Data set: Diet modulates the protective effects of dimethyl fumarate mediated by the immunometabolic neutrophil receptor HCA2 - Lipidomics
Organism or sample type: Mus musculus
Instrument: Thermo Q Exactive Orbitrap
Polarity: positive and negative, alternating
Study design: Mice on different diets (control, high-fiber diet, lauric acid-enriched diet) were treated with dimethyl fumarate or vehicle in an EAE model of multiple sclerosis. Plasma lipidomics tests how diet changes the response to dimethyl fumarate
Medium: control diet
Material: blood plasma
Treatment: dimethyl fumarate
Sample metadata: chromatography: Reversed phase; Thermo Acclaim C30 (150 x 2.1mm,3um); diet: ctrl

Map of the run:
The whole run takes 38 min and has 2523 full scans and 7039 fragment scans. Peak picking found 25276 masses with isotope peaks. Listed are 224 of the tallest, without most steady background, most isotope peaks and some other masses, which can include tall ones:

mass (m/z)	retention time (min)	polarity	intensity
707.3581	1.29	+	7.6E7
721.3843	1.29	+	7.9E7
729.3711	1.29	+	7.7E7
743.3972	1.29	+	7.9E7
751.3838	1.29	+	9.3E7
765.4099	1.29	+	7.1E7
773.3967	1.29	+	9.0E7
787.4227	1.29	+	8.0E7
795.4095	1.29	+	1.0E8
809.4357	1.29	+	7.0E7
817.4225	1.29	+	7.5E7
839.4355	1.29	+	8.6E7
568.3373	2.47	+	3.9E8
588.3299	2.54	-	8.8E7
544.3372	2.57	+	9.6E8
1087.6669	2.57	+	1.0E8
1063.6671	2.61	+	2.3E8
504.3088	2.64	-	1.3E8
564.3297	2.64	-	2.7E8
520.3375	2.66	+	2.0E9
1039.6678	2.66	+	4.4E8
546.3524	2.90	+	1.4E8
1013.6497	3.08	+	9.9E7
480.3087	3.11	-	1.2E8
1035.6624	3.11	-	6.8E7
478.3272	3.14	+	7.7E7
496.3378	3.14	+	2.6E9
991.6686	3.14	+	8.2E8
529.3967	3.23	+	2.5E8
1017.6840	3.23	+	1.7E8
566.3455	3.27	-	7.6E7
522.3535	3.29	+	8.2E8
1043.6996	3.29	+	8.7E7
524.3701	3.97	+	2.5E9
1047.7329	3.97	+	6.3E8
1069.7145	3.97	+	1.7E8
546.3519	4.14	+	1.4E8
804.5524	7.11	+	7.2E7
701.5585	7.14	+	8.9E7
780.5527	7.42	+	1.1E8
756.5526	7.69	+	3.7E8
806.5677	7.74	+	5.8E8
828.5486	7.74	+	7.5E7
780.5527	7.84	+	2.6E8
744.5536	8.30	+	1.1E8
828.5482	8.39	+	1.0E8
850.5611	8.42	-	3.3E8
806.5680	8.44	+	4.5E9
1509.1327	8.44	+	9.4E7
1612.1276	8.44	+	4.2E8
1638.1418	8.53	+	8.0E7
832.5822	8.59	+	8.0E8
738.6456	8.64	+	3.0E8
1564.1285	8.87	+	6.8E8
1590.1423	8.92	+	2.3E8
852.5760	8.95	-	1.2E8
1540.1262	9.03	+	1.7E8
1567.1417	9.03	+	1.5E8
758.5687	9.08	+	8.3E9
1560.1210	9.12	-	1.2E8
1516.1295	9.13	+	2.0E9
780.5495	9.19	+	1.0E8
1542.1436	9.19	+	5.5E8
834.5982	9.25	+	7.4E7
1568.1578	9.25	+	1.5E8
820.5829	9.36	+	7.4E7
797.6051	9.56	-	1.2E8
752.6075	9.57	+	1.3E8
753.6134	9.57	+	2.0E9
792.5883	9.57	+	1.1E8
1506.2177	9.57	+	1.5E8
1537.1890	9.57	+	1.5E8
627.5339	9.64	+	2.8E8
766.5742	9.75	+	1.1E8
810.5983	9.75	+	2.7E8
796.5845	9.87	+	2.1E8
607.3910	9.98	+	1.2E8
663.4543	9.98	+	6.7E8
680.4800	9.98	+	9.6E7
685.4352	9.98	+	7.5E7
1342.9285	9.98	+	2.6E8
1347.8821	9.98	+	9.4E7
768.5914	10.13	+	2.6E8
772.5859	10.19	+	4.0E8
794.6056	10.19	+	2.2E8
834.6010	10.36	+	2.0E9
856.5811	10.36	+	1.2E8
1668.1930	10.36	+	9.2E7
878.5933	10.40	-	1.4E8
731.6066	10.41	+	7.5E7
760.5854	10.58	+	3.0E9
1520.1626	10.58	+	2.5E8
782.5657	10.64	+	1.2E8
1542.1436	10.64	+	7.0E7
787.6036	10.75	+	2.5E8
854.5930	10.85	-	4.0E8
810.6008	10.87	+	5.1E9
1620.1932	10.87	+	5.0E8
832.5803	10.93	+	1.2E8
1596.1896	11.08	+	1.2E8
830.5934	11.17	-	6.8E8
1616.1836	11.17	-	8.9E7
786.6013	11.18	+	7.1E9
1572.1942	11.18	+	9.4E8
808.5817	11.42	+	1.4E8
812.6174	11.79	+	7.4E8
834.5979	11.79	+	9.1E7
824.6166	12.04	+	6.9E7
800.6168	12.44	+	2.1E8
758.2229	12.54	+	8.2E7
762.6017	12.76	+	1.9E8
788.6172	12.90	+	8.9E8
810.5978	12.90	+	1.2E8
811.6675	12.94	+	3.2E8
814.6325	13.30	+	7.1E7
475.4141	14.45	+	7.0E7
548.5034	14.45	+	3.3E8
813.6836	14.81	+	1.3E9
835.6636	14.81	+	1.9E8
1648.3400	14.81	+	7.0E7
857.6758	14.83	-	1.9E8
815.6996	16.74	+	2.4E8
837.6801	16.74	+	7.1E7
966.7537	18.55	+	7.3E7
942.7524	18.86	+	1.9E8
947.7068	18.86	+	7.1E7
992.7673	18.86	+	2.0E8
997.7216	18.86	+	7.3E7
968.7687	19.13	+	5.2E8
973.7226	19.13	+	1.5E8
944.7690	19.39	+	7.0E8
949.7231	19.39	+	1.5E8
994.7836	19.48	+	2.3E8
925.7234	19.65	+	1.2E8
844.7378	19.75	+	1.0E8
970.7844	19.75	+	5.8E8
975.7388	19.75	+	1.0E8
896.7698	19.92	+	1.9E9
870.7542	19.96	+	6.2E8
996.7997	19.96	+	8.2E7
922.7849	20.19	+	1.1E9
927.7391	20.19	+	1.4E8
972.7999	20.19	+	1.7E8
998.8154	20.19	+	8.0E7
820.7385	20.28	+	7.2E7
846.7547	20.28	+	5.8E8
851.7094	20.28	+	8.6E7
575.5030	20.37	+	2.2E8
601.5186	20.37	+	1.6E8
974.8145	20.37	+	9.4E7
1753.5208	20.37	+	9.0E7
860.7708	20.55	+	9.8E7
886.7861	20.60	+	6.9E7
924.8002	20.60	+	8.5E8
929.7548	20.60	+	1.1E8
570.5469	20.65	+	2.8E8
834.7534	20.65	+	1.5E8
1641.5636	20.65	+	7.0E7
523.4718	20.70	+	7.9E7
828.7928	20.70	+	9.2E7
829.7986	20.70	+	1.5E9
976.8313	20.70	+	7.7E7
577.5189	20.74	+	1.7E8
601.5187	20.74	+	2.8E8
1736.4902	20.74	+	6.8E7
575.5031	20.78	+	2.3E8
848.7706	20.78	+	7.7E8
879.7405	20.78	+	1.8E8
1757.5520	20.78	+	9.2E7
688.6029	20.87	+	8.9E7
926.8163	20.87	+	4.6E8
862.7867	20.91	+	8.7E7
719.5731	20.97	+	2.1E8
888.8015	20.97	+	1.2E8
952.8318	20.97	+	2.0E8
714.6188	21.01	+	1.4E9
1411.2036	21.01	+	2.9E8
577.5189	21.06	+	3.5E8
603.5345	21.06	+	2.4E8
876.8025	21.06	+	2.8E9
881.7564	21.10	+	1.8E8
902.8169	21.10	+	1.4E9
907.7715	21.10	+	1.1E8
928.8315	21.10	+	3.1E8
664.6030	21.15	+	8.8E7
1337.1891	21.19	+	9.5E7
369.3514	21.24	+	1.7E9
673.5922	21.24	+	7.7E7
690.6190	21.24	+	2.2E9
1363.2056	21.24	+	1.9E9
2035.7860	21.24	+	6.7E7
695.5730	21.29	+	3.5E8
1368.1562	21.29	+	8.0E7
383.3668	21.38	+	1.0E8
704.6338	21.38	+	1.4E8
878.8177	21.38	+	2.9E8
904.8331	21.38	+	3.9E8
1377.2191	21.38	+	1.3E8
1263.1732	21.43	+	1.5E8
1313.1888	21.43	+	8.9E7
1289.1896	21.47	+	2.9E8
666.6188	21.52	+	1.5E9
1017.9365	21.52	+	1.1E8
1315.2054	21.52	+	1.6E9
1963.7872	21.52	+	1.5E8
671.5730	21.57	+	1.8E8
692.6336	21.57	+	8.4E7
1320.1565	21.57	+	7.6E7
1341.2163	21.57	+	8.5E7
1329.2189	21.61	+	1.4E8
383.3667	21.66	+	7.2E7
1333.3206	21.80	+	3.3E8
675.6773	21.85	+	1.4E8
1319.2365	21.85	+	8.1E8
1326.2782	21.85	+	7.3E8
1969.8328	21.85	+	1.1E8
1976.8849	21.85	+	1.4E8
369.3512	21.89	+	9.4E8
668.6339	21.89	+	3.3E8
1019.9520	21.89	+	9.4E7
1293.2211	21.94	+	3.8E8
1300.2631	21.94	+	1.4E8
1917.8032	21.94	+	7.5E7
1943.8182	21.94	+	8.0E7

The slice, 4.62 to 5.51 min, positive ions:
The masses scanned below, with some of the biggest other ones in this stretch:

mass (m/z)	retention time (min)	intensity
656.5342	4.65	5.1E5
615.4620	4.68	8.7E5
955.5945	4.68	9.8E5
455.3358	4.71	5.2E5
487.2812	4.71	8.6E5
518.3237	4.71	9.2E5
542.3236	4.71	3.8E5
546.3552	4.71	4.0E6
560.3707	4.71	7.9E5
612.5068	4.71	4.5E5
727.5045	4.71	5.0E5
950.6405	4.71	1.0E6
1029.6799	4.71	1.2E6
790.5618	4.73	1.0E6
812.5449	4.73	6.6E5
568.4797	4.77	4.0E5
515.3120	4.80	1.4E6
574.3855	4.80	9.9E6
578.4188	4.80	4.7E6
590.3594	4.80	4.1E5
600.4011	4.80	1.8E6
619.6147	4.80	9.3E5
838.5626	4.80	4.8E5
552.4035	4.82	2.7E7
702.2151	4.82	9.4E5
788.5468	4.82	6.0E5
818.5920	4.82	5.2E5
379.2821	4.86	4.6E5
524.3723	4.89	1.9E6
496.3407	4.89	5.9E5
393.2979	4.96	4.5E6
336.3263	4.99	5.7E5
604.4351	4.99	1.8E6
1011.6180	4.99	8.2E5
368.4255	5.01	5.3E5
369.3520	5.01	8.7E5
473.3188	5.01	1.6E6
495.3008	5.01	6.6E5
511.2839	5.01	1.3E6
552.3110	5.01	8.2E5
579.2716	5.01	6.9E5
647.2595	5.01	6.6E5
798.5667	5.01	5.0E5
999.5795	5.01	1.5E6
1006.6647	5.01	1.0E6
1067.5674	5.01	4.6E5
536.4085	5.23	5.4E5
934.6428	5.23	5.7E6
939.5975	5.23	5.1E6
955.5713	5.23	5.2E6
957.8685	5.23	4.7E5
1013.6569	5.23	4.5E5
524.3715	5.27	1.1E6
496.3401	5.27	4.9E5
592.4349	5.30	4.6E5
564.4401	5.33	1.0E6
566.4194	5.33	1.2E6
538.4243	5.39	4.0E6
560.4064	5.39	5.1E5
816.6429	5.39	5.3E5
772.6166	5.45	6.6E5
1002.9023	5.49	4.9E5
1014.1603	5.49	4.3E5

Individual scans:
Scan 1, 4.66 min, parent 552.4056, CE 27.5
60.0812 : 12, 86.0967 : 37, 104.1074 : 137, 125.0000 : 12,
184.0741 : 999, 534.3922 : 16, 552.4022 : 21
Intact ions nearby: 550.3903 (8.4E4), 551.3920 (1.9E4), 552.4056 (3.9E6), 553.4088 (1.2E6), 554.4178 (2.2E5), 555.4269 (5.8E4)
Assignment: lysophosphatidylcholine; LPC 20:0; C28H58NO7P; [M+H]+.
Annotated peaks: 552.4022 = C28H59NO7P+ (precursor); 184.0741 = C5H15NO4P+; 104.1074 = C5H14NO+

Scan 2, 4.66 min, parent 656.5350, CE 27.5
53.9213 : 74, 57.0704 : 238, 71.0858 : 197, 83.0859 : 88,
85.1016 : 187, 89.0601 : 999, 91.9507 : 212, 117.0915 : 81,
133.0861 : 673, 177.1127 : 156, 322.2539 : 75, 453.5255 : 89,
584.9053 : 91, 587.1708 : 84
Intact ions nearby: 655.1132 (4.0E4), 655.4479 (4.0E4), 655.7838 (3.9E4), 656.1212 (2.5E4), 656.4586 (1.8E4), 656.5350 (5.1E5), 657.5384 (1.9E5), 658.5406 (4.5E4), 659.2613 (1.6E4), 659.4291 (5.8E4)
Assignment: Ion C34H74NO10+, likely [M+NH4]+ of C34H70O10; structure open. (p = 0.94).
Structure candidates for C34H70O10 [M+NH4]+, most likely first: CCCCCCCCCCCCCCCCOCCOCCOCCOCCOCCOCCOCCOCCOCCO: 0.51; something else: 0.49
Annotated peaks: 322.2539 = C23H32N+; 117.0915 = C6H13O2+; 85.1016 = C6H13+; 83.0859 = C6H11+; 71.0858 = C5H11+; 57.0704 = C4H9+

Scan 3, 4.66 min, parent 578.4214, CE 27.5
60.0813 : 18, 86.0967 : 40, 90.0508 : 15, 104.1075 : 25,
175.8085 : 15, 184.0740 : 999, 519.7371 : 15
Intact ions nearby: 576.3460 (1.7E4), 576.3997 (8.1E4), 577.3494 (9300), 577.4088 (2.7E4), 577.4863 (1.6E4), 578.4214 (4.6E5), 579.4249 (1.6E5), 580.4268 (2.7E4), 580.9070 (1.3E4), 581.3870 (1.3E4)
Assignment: Level 3: LPC 22:1 | C30H60NO7P | [M+H]+.
Annotated peaks: 184.0740 = C5H15NO4P+; 86.0967 = C5H12N+

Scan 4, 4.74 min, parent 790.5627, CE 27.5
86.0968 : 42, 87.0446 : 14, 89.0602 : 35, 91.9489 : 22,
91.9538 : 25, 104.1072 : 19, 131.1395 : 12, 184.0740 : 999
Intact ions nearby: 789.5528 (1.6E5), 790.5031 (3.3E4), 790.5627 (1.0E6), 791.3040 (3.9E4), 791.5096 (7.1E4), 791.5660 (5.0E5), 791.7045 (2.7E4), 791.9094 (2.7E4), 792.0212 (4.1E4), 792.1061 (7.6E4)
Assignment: Composition C42H81NO10P+; not identified further. (p = 0.99).
Annotated peaks: 184.0740 = C5H15NO4P+; 86.0968 = C5H12N+

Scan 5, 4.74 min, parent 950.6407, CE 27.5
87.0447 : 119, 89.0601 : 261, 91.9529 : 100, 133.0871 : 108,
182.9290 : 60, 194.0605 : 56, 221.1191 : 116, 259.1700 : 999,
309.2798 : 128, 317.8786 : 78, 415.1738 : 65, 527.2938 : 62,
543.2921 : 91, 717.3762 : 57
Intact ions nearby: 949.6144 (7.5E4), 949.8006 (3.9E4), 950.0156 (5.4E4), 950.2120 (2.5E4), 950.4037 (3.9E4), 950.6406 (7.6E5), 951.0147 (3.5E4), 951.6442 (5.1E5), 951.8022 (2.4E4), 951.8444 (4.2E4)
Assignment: Low-mass fragments fit 133.0871 C6H13O3+, 89.0601 C4H9O2+, 87.0447 C4H7O2+. No confident formula. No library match.

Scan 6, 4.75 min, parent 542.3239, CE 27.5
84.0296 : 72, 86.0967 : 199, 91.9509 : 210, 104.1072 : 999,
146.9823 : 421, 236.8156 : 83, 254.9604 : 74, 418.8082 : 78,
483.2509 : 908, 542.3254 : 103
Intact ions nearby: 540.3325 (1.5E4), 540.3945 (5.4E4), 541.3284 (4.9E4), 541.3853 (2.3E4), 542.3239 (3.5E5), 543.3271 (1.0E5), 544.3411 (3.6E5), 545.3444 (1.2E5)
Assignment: Ion C26H50NNaO7P+, likely [M+Na]+ of C26H50NO7P; structure open. (p = 0.97). Likely class: Glycerophospholipids.
Annotated peaks: 542.3254 = C26H50NNaO7P+ (precursor); 483.2509 = C23H41NaO7P+ (loss of C3H9N); 146.9823 = C2H5NaO4P+; 104.1072 = C5H14NO+; 86.0967 = C5H12N+

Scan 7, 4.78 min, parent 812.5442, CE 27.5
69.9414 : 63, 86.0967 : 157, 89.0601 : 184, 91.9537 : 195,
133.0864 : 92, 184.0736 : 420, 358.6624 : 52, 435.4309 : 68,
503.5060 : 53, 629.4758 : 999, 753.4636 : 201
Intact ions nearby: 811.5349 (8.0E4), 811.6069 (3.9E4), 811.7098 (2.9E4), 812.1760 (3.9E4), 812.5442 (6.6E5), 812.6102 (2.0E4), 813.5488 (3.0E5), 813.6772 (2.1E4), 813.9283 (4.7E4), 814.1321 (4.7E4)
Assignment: Composition C42H80NNaO10P+; not identified further. This ion alone may not settle the call. (p = 0.90).
Annotated peaks: 86.0967 = C5H12N+

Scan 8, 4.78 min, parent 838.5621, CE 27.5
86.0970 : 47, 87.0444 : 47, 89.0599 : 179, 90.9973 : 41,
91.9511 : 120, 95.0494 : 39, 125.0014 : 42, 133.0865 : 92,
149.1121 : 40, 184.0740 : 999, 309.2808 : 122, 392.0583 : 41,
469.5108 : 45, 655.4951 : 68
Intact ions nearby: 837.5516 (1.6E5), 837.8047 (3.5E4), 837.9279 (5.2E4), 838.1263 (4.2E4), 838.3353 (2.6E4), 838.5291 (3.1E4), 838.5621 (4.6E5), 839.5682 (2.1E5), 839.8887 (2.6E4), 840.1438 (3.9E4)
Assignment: Composition C46H81NO10P+; not identified further. (p = 0.95).
Annotated peaks: 309.2808 = C20H37O2+; 184.0740 = C5H15NO4P+; 87.0444 = C4H7O2+; 86.0970 = C5H12N+

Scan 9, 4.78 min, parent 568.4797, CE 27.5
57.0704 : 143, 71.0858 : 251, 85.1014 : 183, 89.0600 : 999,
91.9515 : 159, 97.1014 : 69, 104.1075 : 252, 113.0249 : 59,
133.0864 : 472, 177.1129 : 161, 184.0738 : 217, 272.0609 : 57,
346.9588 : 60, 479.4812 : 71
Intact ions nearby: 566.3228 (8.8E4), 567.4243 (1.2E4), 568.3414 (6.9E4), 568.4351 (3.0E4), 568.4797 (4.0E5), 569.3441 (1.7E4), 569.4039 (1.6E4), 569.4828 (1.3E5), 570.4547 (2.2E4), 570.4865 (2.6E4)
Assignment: Composition C30H66NO8+; not identified further. (p = 1.00).
Annotated peaks: 97.1014 = C7H13+; 85.1014 = C6H13+; 71.0858 = C5H11+; 57.0704 = C4H9+

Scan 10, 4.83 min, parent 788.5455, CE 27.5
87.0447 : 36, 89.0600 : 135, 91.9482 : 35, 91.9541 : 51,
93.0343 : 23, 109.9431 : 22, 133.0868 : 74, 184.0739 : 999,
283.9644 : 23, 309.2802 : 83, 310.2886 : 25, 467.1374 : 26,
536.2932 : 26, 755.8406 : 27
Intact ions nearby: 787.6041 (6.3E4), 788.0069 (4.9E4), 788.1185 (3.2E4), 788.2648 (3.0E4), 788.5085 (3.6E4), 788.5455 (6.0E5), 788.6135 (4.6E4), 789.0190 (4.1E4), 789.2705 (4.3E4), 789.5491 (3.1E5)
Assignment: Likely the lipid PS 36:2 (C42H78NO10P, [M+H]+). (p = 0.84).
Annotated peaks: 309.2802 = C20H37O2+; 184.0739 = C5H15NO4P+

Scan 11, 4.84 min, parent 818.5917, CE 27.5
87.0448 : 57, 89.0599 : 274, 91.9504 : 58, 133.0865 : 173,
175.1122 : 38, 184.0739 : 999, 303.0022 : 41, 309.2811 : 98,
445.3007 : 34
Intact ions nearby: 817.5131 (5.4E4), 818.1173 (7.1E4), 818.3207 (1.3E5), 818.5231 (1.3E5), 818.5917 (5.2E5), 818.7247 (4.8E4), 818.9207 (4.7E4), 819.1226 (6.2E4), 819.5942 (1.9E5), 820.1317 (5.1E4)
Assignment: Likely the lipid PC 36:2;O2 (C44H84NO10P, [M+H]+). (p = 0.75).
Annotated peaks: 309.2811 = C20H37O2+; 184.0739 = C5H15NO4P+; 87.0448 = C4H7O2+

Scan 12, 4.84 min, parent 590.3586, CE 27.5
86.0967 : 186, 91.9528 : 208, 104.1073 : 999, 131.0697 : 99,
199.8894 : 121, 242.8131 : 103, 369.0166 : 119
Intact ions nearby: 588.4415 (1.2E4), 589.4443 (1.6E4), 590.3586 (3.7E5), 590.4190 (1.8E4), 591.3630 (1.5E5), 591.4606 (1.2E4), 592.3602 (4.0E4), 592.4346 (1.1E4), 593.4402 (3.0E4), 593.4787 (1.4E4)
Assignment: Appears at about the same time as scan 1, and the two masses fit one molecule, C28H58NO7P, as [M+H]+ there and [M+K]+ here. Likely the lipid PC O-20:0 (C28H58NO7P, [M+K]+). This ion alone may not settle the call. (p = 0.74).
Annotated peaks: 131.0697 = C6H11O3+; 104.1073 = C5H14NO+; 86.0967 = C5H12N+

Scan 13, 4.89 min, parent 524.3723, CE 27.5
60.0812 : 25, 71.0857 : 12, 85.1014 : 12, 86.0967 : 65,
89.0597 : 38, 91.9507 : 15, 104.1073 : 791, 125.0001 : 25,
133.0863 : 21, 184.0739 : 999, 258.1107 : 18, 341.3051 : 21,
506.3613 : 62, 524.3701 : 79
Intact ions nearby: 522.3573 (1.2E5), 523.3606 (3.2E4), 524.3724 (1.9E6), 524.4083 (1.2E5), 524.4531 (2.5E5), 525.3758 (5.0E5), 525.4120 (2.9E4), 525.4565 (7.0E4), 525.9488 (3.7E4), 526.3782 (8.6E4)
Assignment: lysophosphatidylcholine; LPC 18:0; C26H54NO7P; [M+H]+. Branching and the place of the chain on the backbone are not determined.
Annotated peaks: 524.3701 = C26H55NO7P+ (precursor); 506.3613 = C26H53NO6P+ (loss of H2O); 184.0739 = C5H15NO4P+; 104.1073 = C5H14NO+; 86.0967 = C5H12N+

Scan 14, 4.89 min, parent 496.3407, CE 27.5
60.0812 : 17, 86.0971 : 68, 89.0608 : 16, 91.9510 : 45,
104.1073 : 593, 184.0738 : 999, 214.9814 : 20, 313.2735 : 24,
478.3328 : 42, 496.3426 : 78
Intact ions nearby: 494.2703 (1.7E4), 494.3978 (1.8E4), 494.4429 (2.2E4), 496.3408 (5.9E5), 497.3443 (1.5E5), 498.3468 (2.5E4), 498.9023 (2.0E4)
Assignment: lysophosphatidylcholine; LPC 16:0; C24H50NO7P; [M+H]+.
Annotated peaks: 496.3426 = C24H51NO7P+ (precursor); 478.3328 = C24H49NO6P+ (loss of H2O); 184.0738 = C5H15NO4P+; 104.1073 = C5H14NO+; 86.0971 = C5H12N+

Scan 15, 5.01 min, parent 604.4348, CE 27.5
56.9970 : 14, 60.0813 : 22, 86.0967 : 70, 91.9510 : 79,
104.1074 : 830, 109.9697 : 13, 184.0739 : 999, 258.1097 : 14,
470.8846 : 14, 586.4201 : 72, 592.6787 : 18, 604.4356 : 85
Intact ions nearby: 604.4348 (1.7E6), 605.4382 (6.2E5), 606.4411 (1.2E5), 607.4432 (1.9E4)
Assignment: lysophosphatidylcholine; LPC 24:2; C32H62NO7P; [M+H]+. The chain is known only by its carbons and double bonds.
Annotated peaks: 604.4356 = C32H63NO7P+ (precursor); 184.0739 = C5H15NO4P+; 104.1074 = C5H14NO+; 86.0967 = C5H12N+

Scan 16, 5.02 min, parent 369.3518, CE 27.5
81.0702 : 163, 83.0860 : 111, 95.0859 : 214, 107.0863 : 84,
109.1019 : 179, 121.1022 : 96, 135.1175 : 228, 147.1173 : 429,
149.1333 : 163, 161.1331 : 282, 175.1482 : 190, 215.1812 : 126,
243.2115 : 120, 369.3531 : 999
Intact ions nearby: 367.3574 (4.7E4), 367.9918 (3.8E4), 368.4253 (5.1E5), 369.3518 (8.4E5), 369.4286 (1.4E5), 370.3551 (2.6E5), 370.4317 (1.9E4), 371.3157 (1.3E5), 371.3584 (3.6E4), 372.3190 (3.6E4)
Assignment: Composition C27H45+; not identified further. (p = 1.00). Likely class: Steroids and steroid derivatives.
Annotated peaks: 369.3531 = C27H45+ (precursor); 243.2115 = C18H27+; 215.1812 = C16H23+; 175.1482 = C13H19+; 161.1331 = C12H17+; 149.1333 = C11H17+; 147.1173 = C11H15+; 135.1175 = C10H15+; 121.1022 = C9H13+; 109.1019 = C8H13+; 107.0863 = C8H11+; 95.0859 = C7H11+; 83.0860 = C6H11+; 81.0702 = C6H9+

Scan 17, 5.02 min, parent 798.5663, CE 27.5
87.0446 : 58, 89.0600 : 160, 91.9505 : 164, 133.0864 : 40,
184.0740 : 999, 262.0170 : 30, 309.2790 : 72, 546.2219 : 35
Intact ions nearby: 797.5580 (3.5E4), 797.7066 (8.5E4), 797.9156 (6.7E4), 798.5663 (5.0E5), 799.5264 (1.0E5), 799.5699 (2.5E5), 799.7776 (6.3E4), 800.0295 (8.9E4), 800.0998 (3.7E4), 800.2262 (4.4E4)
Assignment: Ion C44H81NO9P+, likely [M+H]+ of C44H80NO9P; structure open. (p = 0.72).
Annotated peaks: 309.2790 = C20H37O2+; 184.0740 = C5H15NO4P+; 87.0446 = C4H7O2+

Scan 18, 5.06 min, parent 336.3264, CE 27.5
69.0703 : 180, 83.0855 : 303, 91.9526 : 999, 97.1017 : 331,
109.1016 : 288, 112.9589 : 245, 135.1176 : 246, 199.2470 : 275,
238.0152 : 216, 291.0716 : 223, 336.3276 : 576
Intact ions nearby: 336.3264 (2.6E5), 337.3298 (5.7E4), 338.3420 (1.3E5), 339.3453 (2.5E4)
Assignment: Composition C22H42NO+; not identified further. A better scan would help confirm this. Some main peaks are unassigned, so the spectrum may be mixed.

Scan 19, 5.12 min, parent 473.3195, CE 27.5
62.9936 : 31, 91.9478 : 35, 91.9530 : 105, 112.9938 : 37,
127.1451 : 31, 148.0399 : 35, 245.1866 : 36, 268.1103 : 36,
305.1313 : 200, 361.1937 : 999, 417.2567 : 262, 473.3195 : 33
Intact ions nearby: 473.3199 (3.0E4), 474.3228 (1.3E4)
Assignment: Best ion formula, uncertain: C29H46O3P+. (p = 0.72).
Annotated peaks: 473.3195 = C29H46O3P+ (precursor); 417.2567 = C25H38O3P+ (loss of C4H8); 361.1937 = C21H30O3P+; 305.1313 = C17H22O3P+

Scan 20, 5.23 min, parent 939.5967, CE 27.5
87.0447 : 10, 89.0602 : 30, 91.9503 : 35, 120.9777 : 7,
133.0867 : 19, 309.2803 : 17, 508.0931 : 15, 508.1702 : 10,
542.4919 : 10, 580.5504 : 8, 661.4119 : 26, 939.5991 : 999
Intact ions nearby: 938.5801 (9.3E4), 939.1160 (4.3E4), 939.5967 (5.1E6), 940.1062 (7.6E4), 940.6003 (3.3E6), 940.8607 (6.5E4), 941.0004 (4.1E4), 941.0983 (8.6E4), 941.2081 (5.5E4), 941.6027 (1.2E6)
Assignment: Best ion formula, uncertain: C56H84NaO10+. (p = 0.75).
Annotated peaks: 939.5991 = C56H84NaO10+ (precursor); 309.2803 = C20H37O2+; 87.0447 = C4H7O2+

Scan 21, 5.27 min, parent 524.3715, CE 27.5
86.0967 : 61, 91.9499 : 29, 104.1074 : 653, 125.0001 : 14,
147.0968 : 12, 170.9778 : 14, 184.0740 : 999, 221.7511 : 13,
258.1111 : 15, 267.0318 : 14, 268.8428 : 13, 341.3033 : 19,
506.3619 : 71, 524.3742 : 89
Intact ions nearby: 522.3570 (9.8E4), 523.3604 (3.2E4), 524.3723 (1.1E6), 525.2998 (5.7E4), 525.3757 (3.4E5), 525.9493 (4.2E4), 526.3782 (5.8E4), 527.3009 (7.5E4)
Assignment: LPC 18:0, C26H54NO7P, [M+H]+; lysophosphatidylcholine by its class-specific fragments. The spectrum gives chain length, not branching or attachment site.
Annotated peaks: 524.3742 = C26H55NO7P+ (precursor); 506.3619 = C26H53NO6P+ (loss of H2O); 184.0740 = C5H15NO4P+; 104.1074 = C5H14NO+; 86.0967 = C5H12N+

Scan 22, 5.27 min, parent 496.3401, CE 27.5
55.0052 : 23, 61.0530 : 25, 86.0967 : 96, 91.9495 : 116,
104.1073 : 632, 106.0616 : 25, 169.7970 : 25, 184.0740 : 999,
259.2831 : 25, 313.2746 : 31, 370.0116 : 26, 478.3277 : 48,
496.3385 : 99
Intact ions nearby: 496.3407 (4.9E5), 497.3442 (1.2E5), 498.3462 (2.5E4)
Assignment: lysophosphatidylcholine; LPC 16:0; C24H50NO7P; [M+H]+.
Annotated peaks: 496.3385 = C24H51NO7P+ (precursor); 478.3277 = C24H49NO6P+ (loss of H2O); 184.0740 = C5H15NO4P+; 104.1073 = C5H14NO+; 86.0967 = C5H12N+

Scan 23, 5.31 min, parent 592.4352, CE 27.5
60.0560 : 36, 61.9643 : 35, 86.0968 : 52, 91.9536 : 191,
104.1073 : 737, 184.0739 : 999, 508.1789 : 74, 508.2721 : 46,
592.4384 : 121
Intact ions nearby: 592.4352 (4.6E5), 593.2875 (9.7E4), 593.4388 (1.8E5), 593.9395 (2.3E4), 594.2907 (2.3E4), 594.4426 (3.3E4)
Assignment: [M+H]+ of LPC 23:1, C31H62NO7P (rule-based lipid annotation).
Annotated peaks: 592.4384 = C31H63NO7P+ (precursor); 184.0739 = C5H15NO4P+; 104.1073 = C5H14NO+; 86.0968 = C5H12N+

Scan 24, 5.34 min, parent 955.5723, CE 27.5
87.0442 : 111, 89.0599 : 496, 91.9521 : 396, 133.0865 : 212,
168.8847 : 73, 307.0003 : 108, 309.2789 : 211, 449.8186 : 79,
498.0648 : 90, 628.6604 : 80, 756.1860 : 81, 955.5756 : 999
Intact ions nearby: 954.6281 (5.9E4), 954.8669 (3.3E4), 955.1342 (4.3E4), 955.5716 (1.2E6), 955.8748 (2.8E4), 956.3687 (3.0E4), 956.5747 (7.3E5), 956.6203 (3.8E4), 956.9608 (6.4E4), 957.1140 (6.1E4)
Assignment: Comes out with scan 20, and together they fit one molecule, C56H84O10, as [M+Na]+ there and [M+K]+ here. Tentatively CC(C)(C)c1cc(CCC(=O)OCC(CO)(COC(=O)CCc2cc(C(C)(C)C)c(O)c(C(C)(C)C)c2)COC(=O)CCc2cc(C(C)(C)C)c(O)c(C(C)(C)C)c2)cc(C(C)(C)C)c1O (C56H84O10, [M+K]+). This ion alone may not settle the call. (p = 0.63).
Annotated peaks: 955.5756 = C56H84KO10+ (precursor); 309.2789 = C20H37O2+; 307.0003 = C15H8KO5+; 87.0442 = C4H7O2+

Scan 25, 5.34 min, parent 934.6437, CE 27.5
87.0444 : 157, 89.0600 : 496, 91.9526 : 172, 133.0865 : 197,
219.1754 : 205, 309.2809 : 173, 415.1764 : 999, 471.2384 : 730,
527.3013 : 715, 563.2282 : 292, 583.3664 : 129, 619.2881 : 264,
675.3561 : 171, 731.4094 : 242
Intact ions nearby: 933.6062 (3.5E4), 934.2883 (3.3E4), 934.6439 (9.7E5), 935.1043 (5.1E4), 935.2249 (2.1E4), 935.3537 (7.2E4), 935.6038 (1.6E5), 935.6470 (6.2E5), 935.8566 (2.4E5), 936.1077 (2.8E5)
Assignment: Appears at about the same time as scan 24, and the two masses fit one molecule, C56H84O10, as [M+K]+ there and [M+NH4]+ here. Tentatively CC(C)(C)c1cc(CCC(=O)OCC(CO)(COC(=O)CCc2cc(C(C)(C)C)c(O)c(C(C)(C)C)c2)COC(=O)CCc2cc(C(C)(C)C)c(O)c(C(C)(C)C)c2)cc(C(C)(C)C)c1O (C56H84O10, [M+NH4]+). (p = 0.67).
Structure candidates for C56H84O10 [M+NH4]+, most likely first: CC(C)(C)c1cc(CCC(=O)OCC(CO)(COC(=O)CCc2cc(C(C)(C)C)c(O)c(C(C)(C)C)c2)COC(=O)CCc2cc(C(C)(C)C)c(O)c(C(C)(C)C)c2)cc(C(C)(C)C)c1O: 0.67; something else: 0.33
Annotated peaks: 583.3664 = C35H51O7+; 527.3013 = C31H43O7+; 471.2384 = C27H35O7+; 415.1764 = C23H27O7+; 309.2809 = C20H37O2+; 219.1754 = C15H23O+; 87.0444 = C4H7O2+

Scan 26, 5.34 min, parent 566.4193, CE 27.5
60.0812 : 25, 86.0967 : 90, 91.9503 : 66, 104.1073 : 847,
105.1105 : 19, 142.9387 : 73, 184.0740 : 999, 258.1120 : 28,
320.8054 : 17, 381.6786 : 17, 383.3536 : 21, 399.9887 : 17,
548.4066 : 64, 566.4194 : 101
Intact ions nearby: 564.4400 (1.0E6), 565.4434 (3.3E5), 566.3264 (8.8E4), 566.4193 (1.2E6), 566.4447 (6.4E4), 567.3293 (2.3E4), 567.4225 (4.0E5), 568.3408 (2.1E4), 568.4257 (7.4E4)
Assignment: LPC 21:0, C29H60NO7P, [M+H]+; lysophosphatidylcholine by its class-specific fragments.
Annotated peaks: 566.4194 = C29H61NO7P+ (precursor); 548.4066 = C29H59NO6P+ (loss of H2O); 184.0740 = C5H15NO4P+; 104.1073 = C5H14NO+; 86.0967 = C5H12N+

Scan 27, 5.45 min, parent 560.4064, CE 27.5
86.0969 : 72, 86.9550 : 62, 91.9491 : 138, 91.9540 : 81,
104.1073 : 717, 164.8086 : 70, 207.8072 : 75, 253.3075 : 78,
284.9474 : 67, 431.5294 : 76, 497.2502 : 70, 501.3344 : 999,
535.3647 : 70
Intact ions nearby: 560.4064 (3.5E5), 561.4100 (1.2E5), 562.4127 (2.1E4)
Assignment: Ion C28H60NNaO6P+, likely [M+Na]+ of C28H60NO6P; structure open. This ion alone may not settle the call. (p = 0.91).
Annotated peaks: 501.3344 = C25H51NaO6P+ (loss of C3H9N); 104.1073 = C5H14NO+; 86.0969 = C5H12N+

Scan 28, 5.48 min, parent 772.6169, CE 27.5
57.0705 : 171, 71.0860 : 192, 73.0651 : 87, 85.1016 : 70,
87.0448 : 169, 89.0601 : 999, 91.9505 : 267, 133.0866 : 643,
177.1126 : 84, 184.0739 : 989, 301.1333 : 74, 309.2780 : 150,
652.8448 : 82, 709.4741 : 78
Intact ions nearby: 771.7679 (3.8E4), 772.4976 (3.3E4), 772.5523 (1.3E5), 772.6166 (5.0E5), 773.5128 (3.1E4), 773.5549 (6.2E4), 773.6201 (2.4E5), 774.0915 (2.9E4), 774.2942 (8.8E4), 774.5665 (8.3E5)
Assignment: [M+H]+ of PC O-36:2, C44H86NO7P (rule-based lipid annotation).
Annotated peaks: 309.2780 = C20H37O2+; 184.0739 = C5H15NO4P+; 87.0448 = C4H7O2+; 85.1016 = C6H13+; 73.0651 = C4H9O+; 71.0860 = C5H11+; 57.0705 = C4H9+

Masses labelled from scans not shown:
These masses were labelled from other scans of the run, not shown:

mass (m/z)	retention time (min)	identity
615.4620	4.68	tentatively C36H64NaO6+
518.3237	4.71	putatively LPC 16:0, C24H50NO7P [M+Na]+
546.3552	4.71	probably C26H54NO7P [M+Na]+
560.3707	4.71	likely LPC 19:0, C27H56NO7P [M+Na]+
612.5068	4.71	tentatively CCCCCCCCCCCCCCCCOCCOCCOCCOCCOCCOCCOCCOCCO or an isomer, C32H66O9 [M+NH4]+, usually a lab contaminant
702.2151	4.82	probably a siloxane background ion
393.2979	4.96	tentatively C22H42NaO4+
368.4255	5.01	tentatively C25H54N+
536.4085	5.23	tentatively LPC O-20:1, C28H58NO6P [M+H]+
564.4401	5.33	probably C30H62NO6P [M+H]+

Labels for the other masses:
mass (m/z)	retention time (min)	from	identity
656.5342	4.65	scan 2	probably C34H70O10 [M+NH4]+
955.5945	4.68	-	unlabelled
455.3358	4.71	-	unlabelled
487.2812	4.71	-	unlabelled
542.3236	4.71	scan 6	probably C26H50NO7P [M+Na]+
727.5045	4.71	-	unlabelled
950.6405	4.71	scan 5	unlabelled
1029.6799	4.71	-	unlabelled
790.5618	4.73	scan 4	C42H81NO10P+
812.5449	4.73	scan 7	probably C42H80NNaO10P+
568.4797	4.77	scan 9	C30H66NO8+
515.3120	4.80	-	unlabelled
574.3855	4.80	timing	probably [M+Na]+ of the molecule that gives 552.4035 (LPC 20:0)
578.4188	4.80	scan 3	LPC 22:1, C30H60NO7P [M+H]+
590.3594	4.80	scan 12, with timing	probably [M+K]+ of the molecule that gives 552.4035 (LPC 20:0)
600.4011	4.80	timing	probably [M+Na]+ of the molecule that gives 578.4188 (LPC 22:1)
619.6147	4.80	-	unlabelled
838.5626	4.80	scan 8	C46H81NO10P+
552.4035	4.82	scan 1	LPC 20:0, C28H58NO7P [M+H]+
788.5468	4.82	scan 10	likely PS 36:2, C42H78NO10P [M+H]+
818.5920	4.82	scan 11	likely PC 36:2;O2, C44H84NO10P [M+H]+
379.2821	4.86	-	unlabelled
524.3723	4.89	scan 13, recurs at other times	LPC 18:0, C26H54NO7P [M+H]+ (perhaps background, or a peak's tail)
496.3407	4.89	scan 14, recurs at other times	LPC 16:0, C24H50NO7P [M+H]+ (perhaps background, or a peak's tail)
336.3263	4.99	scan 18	probably C22H42NO+ (the spectrum may be mixed)
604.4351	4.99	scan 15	LPC 24:2, C32H62NO7P [M+H]+
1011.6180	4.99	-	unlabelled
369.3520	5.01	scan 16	C27H45+
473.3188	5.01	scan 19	tentatively C29H46O3P+
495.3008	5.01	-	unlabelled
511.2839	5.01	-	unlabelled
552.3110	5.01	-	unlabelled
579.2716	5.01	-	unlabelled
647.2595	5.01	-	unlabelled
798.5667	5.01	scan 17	probably C44H80NO9P [M+H]+
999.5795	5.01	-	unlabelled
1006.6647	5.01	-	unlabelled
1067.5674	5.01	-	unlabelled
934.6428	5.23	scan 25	tentatively CC(C)(C)c1cc(CCC(=O)OCC(CO)(COC(=O)CCc2cc(C(C)(C)C)c(O)c(C(C)(C)C)c2)COC(=O)CCc2cc(C(C)(C)C)c(O)c(C(C)(C)C)c2)cc(C(C)(C)C)c1O, C56H84O10 [M+NH4]+, usually a lab contaminant
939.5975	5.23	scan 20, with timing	probably [M+Na]+ of the molecule that gives 934.6428 (C56H84O10), usually a lab contaminant
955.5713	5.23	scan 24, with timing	probably [M+K]+ of the molecule that gives 934.6428 (C56H84O10), usually a lab contaminant
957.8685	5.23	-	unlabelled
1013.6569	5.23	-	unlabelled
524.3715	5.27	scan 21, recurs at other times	LPC 18:0, C26H54NO7P [M+H]+ (perhaps background, or a peak's tail)
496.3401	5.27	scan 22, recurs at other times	LPC 16:0, C24H50NO7P [M+H]+ (perhaps background, or a peak's tail)
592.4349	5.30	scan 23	LPC 23:1, C31H62NO7P [M+H]+
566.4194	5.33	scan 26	LPC 21:0, C29H60NO7P [M+H]+
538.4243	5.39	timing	probably [M+H]+ of the molecule that gives 560.4064 (C28H60NO6P)
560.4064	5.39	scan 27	probably C28H60NO6P [M+Na]+
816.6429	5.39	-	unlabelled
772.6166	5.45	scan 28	PC O-36:2, C44H86NO7P [M+H]+
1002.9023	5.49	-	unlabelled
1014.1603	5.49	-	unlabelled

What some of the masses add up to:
- At 4.80 min, 2 masses probably come from one molecule, LPC 22:1 (C30H60NO7P): 578.4188 [M+H]+ and 600.4011 [M+Na]+.
- At 4.82 min, 3 masses probably come from one molecule, LPC 20:0 (C28H58NO7P): 552.4035 [M+H]+, 574.3855 [M+Na]+ and 590.3594 [M+K]+.
- At 5.23 min, 3 masses probably come from one molecule, tentatively CC(C)(C)c1cc(CCC(=O)OCC(CO)(COC(=O)CCc2cc(C(C)(C)C)c(O)c(C(C)(C)C)c2)COC(=O)CCc2cc(C(C)(C)C)c(O)c(C(C)(C)C)c2)cc(C(C)(C)C)c1O (C56H84O10), usually a lab contaminant: 934.6428 [M+NH4]+, 939.5975 [M+Na]+ and 955.5713 [M+K]+.
- At 5.39 min, 2 masses probably come from one molecule, C28H60NO6P: 560.4064 [M+Na]+ and 538.4243 [M+H]+.